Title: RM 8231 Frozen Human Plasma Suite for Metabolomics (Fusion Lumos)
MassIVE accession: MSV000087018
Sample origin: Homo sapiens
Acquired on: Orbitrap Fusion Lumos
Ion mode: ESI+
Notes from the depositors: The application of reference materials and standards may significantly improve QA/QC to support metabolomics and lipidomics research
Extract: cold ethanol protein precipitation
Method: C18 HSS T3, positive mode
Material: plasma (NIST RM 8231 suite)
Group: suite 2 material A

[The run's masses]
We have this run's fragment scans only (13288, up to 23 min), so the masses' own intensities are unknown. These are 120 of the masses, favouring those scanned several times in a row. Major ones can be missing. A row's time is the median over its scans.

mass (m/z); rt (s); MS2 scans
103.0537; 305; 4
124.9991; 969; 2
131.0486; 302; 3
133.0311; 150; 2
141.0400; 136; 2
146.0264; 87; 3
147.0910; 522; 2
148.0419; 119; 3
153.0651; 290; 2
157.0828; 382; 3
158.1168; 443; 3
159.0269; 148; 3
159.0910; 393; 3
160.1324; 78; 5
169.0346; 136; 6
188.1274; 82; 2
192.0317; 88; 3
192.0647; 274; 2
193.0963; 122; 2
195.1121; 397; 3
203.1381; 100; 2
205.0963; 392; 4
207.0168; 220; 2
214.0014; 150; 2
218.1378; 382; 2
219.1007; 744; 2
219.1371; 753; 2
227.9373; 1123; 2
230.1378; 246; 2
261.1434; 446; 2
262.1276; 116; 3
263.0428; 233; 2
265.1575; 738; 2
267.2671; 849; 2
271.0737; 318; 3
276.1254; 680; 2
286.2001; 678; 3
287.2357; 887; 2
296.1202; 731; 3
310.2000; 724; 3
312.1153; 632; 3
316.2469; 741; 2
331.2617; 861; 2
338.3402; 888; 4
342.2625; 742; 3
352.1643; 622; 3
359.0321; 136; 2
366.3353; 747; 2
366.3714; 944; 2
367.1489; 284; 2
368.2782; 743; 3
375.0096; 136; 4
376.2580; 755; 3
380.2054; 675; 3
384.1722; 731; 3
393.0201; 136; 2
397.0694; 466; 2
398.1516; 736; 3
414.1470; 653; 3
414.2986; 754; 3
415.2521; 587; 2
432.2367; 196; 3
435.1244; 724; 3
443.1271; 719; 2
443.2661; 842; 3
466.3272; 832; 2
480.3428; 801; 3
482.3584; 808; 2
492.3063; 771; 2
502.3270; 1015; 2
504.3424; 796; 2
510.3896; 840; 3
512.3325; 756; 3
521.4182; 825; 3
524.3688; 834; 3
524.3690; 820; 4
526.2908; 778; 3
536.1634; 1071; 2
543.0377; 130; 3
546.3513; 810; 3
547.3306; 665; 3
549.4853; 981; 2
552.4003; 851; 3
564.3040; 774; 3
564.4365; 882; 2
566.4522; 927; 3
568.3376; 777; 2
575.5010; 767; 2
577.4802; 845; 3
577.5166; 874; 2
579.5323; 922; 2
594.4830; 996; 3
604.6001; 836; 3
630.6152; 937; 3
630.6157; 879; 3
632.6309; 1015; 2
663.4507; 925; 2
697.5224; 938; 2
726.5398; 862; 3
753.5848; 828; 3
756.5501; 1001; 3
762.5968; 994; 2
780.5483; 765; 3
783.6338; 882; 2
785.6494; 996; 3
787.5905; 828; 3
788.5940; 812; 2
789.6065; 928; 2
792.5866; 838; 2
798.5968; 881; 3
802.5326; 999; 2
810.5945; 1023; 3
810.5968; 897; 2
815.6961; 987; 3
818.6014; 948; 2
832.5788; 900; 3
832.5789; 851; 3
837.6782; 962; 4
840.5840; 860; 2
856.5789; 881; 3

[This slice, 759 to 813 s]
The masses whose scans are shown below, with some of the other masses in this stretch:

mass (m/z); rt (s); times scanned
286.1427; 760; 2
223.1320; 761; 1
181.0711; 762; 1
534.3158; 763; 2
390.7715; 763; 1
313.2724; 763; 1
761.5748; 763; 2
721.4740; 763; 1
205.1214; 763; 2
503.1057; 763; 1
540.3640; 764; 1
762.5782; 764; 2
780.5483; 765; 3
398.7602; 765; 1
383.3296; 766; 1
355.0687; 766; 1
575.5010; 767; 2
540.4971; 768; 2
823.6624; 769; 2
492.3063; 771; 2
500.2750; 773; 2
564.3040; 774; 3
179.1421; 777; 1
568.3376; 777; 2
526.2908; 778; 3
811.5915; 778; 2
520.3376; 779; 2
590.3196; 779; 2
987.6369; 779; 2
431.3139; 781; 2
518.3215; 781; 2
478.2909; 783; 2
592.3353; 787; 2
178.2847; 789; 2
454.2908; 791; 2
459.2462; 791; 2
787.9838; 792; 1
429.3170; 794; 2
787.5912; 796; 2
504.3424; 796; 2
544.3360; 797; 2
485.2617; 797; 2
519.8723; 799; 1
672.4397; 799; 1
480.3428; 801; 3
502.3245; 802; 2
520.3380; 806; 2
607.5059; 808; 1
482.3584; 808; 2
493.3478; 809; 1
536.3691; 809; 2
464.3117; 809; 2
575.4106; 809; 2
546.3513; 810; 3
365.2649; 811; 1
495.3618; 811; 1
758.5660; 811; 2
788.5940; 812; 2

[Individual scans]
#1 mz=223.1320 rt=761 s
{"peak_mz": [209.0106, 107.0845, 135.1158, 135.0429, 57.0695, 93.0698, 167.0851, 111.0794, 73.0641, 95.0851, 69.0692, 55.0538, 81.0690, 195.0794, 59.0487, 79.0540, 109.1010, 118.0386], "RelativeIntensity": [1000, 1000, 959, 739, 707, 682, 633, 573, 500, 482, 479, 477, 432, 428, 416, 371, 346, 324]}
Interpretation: Ion C13H19O3+, likely [M+H]+ of C13H18O3; structure open.
Peak assignments:
55.0538 = C4H7+
57.0695 = C4H9+
59.0487 = C3H7O+
69.0692 = C5H9+
73.0641 = C4H9O+
79.0540 = C6H7+
81.0690 = C6H9+
93.0698 = C7H9+
95.0851 = C7H11+
107.0845 = C8H11+
109.1010 = C8H13+
111.0794 = C7H11O+
135.0429 = C8H7O2+ loss of C5H12O
135.1158 = C10H15+ loss of C3H4O3

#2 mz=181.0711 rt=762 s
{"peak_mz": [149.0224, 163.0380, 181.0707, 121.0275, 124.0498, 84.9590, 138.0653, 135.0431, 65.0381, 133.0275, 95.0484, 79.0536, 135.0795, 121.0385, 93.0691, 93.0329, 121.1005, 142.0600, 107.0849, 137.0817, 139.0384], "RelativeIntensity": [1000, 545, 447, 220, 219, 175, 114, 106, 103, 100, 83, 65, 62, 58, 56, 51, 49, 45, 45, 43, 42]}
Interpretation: Ion C7H9N4O2+, likely [M+H]+ of C7H8N4O2; structure open.

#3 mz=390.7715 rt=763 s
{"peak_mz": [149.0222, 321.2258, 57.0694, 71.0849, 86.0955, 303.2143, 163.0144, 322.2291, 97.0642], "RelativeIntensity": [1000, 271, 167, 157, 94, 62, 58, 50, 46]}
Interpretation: Fragments with one fitting formula: 86.0955 C5H12N+, 71.0849 C5H11+, 57.0694 C4H9+. No formula scored well. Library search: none.

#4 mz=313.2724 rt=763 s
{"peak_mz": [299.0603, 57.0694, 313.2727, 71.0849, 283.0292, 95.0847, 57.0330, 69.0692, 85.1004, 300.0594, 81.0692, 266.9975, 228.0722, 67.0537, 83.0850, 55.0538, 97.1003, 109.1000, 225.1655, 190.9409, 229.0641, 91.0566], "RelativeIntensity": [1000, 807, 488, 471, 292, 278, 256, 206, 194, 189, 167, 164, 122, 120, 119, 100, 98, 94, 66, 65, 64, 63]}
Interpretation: Composition C19H37O3+; not identified further. Class: Glycerolipids.
Peak assignments:
55.0538 = C4H7+
57.0330 = C3H5O+
57.0694 = C4H9+
67.0537 = C5H7+
69.0692 = C5H9+
71.0849 = C5H11+
81.0692 = C6H9+
83.0850 = C6H11+
85.1004 = C6H13+
95.0847 = C7H11+
97.1003 = C7H13+
109.1000 = C8H13+
313.2727 = C19H37O3+ precursor

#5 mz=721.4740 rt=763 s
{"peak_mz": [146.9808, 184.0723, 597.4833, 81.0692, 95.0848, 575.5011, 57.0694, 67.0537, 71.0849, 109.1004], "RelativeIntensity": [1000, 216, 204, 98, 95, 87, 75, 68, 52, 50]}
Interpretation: Best ion formula, uncertain: C39H71NaO8P+. This ion alone may not settle the call.
Peak assignments:
57.0694 = C4H9+
67.0537 = C5H7+
71.0849 = C5H11+
81.0692 = C6H9+
95.0848 = C7H11+
109.1004 = C8H13+
146.9808 = C2H5NaO4P+
575.5011 = C37H67O4+

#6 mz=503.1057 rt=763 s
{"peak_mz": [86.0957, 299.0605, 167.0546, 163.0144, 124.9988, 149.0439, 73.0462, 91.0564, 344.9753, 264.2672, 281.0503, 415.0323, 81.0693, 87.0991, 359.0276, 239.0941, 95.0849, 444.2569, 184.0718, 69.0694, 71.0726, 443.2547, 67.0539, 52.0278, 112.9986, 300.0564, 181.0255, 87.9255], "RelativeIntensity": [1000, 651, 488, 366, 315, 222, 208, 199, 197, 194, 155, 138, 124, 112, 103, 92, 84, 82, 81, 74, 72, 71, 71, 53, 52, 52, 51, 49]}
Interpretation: Fragments with one fitting formula: 95.0849 C7H11+, 86.0957 C5H12N+, 81.0693 C6H9+, 69.0694 C5H9+, 67.0539 C5H7+. No formula scored well. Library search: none.

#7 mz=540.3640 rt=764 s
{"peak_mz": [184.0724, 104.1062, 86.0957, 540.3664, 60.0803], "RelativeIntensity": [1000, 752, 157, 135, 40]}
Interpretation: Ion C26H55NO8P+, likely [M+H]+ of C26H54NO8P; structure open. Class: Glycerophospholipids.
Peak assignments:
60.0803 = C3H10N+
86.0957 = C5H12N+
104.1062 = C5H14NO+
184.0724 = C5H15NO4P+
540.3664 = C26H55NO8P+ precursor

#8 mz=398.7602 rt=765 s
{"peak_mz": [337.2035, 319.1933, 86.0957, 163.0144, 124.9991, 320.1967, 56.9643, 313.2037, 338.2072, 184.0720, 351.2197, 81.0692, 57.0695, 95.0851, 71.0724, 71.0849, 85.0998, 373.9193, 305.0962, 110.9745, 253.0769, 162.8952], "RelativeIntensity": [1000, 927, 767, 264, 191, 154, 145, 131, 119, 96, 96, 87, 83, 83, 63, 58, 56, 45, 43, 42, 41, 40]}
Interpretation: Fragments with one fitting formula: 95.0851 C7H11+, 86.0957 C5H12N+, 81.0692 C6H9+, 71.0849 C5H11+, 57.0695 C4H9+. No formula scored well. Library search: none.

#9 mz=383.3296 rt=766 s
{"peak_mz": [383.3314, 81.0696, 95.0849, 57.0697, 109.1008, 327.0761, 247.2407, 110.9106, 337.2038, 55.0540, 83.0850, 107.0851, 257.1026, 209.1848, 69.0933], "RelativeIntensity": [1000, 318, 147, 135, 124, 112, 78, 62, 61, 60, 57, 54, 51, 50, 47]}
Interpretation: Candidate ion formulas, none certain: C27H43O+, score 0.81. Under C27H43O+: fragment formulas: 247.2407 C18H31+, 109.1008 C8H13+, 107.0851 C8H11+, 95.0849 C7H11+, 83.0850 C6H11+, 81.0696 C6H9+, 57.0697 C4H9+, 55.0540 C4H7+. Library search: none.

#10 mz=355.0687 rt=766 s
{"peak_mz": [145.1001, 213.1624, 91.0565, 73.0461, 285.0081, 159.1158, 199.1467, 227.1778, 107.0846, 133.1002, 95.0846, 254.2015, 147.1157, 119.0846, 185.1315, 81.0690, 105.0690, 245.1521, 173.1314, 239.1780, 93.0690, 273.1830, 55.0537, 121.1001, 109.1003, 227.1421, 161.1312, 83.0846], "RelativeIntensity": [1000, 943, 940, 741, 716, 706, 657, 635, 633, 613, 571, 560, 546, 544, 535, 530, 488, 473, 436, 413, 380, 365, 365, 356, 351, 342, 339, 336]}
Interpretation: Reads as siloxane background ion. A better scan would help confirm this.

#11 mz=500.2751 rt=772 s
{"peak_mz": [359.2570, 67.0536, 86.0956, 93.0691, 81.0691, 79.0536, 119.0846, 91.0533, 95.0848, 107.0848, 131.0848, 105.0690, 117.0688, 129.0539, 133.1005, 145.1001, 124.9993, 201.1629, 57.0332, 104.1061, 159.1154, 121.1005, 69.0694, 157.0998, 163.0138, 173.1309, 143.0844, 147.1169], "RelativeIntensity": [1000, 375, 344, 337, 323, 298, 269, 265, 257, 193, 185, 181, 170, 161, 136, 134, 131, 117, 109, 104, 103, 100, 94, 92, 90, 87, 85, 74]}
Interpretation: Level 3: LPE 20:5 | C25H42NO7P | [M+H]+. Double-bond position and branching are not determined.
Peak assignments:
57.0332 = C3H5O+
67.0536 = C5H7+
69.0694 = C5H9+
79.0536 = C6H7+
81.0691 = C6H9+
91.0533 = C7H7+
93.0691 = C7H9+
95.0848 = C7H11+
105.0690 = C8H9+
107.0848 = C8H11+
117.0688 = C9H9+
119.0846 = C9H11+
121.1005 = C9H13+
129.0539 = C6H9O3+
131.0848 = C10H11+
133.1005 = C10H13+
143.0844 = C11H11+
145.1001 = C11H13+
157.0998 = C12H13+
159.1154 = C12H15+
163.0138 = C5H8O4P+
173.1309 = C13H17+
201.1629 = C15H21+

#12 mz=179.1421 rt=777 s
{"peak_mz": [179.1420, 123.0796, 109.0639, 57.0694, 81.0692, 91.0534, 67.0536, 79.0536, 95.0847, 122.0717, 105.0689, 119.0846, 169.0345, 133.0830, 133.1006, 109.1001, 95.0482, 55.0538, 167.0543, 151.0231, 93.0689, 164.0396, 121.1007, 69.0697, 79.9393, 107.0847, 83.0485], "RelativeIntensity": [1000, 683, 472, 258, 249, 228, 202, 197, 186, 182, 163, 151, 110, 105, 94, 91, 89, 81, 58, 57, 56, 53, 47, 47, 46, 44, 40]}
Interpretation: Ion C12H19O+, likely [M+H]+ of C12H18O; structure open.
Peak assignments:
55.0538 = C4H7+
57.0694 = C4H9+
67.0536 = C5H7+
69.0697 = C5H9+
79.0536 = C6H7+
81.0692 = C6H9+ loss of C6H10O
83.0485 = C5H7O+ loss of C7H12
91.0534 = C7H7+ loss of C5H12O
93.0689 = C7H9+ loss of C5H10O
95.0482 = C6H7O+ loss of C6H12
95.0847 = C7H11+ loss of C5H8O
105.0689 = C8H9+ loss of C4H10O
107.0847 = C8H11+ loss of C4H8O
109.0639 = C7H9O+ loss of C5H10
109.1001 = C8H13+ loss of C4H6O
119.0846 = C9H11+ loss of C3H8O
121.1007 = C9H13+ loss of C3H6O
122.0717 = C8H10O+•
123.0796 = C8H11O+ loss of C4H8
133.1006 = C10H13+ loss of C2H6O
179.1420 = C12H19O+ precursor

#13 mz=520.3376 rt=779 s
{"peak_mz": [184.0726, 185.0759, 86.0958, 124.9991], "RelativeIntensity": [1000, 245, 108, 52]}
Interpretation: Probably LPC 18:2, C26H50NO7P, as [M+H]+.
Peak assignments:
86.0958 = C5H12N+
124.9991 = C2H6O4P+
184.0726 = C5H15NO4P+

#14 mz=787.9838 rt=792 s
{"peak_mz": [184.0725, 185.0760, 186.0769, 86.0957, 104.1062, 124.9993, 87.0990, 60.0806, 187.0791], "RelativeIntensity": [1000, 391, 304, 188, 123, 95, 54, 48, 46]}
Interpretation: Fragments with one fitting formula: 104.1062 C5H14NO+, 86.0957 C5H12N+. No formula scored well. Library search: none.

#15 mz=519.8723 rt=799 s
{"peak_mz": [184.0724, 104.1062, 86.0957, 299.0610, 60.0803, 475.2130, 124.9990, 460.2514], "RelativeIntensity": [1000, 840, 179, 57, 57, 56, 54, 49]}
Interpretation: Fragments with one fitting formula: 104.1062 C5H14NO+, 86.0957 C5H12N+, 60.0803 C3H10N+. Often a marker: 104.1062 (choline); isomers are possible. No formula scored well. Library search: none.

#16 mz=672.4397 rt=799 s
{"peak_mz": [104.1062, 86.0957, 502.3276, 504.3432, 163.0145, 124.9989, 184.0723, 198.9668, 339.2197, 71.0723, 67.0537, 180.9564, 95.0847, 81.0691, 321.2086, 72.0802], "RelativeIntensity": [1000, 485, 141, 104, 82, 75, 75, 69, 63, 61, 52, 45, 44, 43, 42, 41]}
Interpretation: Fragments with one fitting formula: 104.1062 C5H14NO+, 86.0957 C5H12N+, 67.0537 C5H7+. Often a marker: 104.1062 (choline); isomers are possible. No formula scored well. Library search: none.

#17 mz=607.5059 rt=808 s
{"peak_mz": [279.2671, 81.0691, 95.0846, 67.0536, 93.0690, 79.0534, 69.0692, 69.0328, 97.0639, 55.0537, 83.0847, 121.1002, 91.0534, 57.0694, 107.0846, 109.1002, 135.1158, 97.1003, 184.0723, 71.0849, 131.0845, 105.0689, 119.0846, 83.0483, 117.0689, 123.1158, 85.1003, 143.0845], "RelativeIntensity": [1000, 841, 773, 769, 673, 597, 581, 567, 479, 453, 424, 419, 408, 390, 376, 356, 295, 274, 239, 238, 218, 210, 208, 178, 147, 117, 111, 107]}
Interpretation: Best ion formula, uncertain: C41H67O3+.
Peak assignments:
55.0537 = C4H7+
57.0694 = C4H9+
67.0536 = C5H7+
69.0328 = C4H5O+
69.0692 = C5H9+
71.0849 = C5H11+
79.0534 = C6H7+
81.0691 = C6H9+
83.0483 = C5H7O+
83.0847 = C6H11+
85.1003 = C6H13+
91.0534 = C7H7+
93.0690 = C7H9+
95.0846 = C7H11+
97.0639 = C6H9O+
97.1003 = C7H13+
105.0689 = C8H9+
107.0846 = C8H11+
109.1002 = C8H13+
117.0689 = C9H9+
119.0846 = C9H11+
121.1002 = C9H13+
123.1158 = C9H15+
131.0845 = C10H11+
135.1158 = C10H15+
143.0845 = C11H11+
279.2671 = C19H35O+

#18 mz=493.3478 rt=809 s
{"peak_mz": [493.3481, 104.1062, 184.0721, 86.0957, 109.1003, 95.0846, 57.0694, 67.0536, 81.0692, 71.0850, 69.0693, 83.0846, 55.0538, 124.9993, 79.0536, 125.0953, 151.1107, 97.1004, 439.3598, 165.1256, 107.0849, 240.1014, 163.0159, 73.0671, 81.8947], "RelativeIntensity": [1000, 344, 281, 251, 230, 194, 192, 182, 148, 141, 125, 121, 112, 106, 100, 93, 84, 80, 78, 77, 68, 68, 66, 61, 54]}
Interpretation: Fragments with one fitting formula: 151.1107 C10H15O+, 125.0953 C8H13O+, 109.1003 C8H13+, 107.0849 C8H11+, 104.1062 C5H14NO+, 97.1004 C7H13+, 95.0846 C7H11+, 86.0957 C5H12N+, 83.0846 C6H11+, 81.0692 C6H9+, 79.0536 C6H7+, 71.0850 C5H11+, 69.0693 C5H9+, 67.0536 C5H7+, 57.0694 C4H9+, 55.0538 C4H7+. Often a marker: 104.1062 (choline); isomers are possible. No formula scored well. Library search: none.

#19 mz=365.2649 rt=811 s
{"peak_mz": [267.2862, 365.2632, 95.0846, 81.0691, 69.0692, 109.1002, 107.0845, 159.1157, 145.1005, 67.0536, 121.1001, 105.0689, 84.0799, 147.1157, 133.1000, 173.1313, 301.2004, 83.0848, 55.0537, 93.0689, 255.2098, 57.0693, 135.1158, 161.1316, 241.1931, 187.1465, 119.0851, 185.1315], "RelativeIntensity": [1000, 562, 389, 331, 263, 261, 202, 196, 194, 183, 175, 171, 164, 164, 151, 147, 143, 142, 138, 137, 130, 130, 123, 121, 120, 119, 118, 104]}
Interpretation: Fragments with one fitting formula: 161.1316 C12H17+, 159.1157 C12H15+, 147.1157 C11H15+, 145.1005 C11H13+, 135.1158 C10H15+, 133.1000 C10H13+, 121.1001 C9H13+, 119.0851 C9H11+, 109.1002 C8H13+, 107.0845 C8H11+, 105.0689 C8H9+, 95.0846 C7H11+, 93.0689 C7H9+, 84.0799 C5H10N+, 83.0848 C6H11+, 81.0691 C6H9+, 69.0692 C5H9+, 67.0536 C5H7+, 57.0693 C4H9+, 55.0537 C4H7+. Often a marker: 84.0799 (lysine or pipecolate immonium); isomers are possible. No formula scored well. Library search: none.

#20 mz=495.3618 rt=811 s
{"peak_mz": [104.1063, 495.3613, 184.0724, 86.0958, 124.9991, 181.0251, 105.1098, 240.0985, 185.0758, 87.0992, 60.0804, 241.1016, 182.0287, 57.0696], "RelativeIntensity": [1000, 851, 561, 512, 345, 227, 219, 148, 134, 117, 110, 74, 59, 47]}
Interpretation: Fragments with one fitting formula: 104.1063 C5H14NO+, 86.0958 C5H12N+, 60.0804 C3H10N+. Often a marker: 104.1063 (choline); isomers are possible. No formula scored well. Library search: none.

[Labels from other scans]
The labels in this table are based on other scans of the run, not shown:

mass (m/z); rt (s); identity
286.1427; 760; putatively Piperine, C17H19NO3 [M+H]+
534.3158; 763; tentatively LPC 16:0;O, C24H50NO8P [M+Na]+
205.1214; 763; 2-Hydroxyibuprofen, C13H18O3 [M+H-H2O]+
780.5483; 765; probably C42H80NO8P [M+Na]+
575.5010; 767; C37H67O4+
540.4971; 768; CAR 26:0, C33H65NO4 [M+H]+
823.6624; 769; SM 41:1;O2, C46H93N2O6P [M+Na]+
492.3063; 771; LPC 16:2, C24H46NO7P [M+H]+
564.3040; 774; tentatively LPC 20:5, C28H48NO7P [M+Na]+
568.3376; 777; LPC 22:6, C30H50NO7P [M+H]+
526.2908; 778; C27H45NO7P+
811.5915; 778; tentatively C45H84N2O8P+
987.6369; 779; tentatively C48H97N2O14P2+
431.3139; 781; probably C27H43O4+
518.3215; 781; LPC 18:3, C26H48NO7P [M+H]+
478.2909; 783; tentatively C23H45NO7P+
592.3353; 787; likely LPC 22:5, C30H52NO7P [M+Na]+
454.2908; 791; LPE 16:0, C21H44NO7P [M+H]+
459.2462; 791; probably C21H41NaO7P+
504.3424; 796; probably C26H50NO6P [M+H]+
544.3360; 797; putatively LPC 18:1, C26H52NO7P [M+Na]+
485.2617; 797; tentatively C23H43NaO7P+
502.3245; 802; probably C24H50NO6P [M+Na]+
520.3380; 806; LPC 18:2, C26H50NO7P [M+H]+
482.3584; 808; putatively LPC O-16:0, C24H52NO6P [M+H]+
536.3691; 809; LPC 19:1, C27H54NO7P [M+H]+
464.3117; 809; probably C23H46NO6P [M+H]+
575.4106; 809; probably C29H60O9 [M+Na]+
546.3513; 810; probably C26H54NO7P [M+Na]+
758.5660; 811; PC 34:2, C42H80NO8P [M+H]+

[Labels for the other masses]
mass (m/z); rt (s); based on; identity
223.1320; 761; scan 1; probably C13H18O3 [M+H]+
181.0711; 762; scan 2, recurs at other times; probably C7H8N4O2 [M+H]+ (perhaps background, or a peak's tail)
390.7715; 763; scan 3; unknown
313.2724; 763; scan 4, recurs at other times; C19H37O3+ (perhaps background, or a peak's tail)
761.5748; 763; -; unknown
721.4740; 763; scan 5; tentatively C39H71NaO8P+
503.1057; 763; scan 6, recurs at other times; unknown (perhaps background, or a peak's tail)
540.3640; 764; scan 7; probably C26H54NO8P [M+H]+
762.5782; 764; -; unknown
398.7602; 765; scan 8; unknown
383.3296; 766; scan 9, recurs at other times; unknown (perhaps background, or a peak's tail)
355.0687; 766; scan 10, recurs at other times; probably a siloxane background ion (perhaps background, or a peak's tail)
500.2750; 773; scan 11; LPE 20:5, C25H42NO7P [M+H]+
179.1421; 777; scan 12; probably C12H18O [M+H]+
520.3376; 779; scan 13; likely LPC 18:2, C26H50NO7P [M+H]+
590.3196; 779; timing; probably [M+Na]+ of the molecule that gives 568.3376 (LPC 22:6)
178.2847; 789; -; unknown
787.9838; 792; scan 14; unknown
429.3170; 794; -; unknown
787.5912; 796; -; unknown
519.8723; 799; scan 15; unknown
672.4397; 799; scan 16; unknown
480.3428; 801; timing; probably [M+H]+ of the molecule that gives 502.3245 (C24H50NO6P)
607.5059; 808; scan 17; tentatively C41H67O3+
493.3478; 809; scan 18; unknown
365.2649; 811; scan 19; unknown
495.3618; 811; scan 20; unknown
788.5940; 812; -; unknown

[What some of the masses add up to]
- At 777 s, 2 masses probably come from one molecule, LPC 22:6 (C30H50NO7P): 568.3376 [M+H]+ and 590.3196 [M+Na]+.
- At 802 s, 2 masses probably come from one molecule, C24H50NO6P: 502.3245 [M+Na]+ and 480.3428 [M+H]+.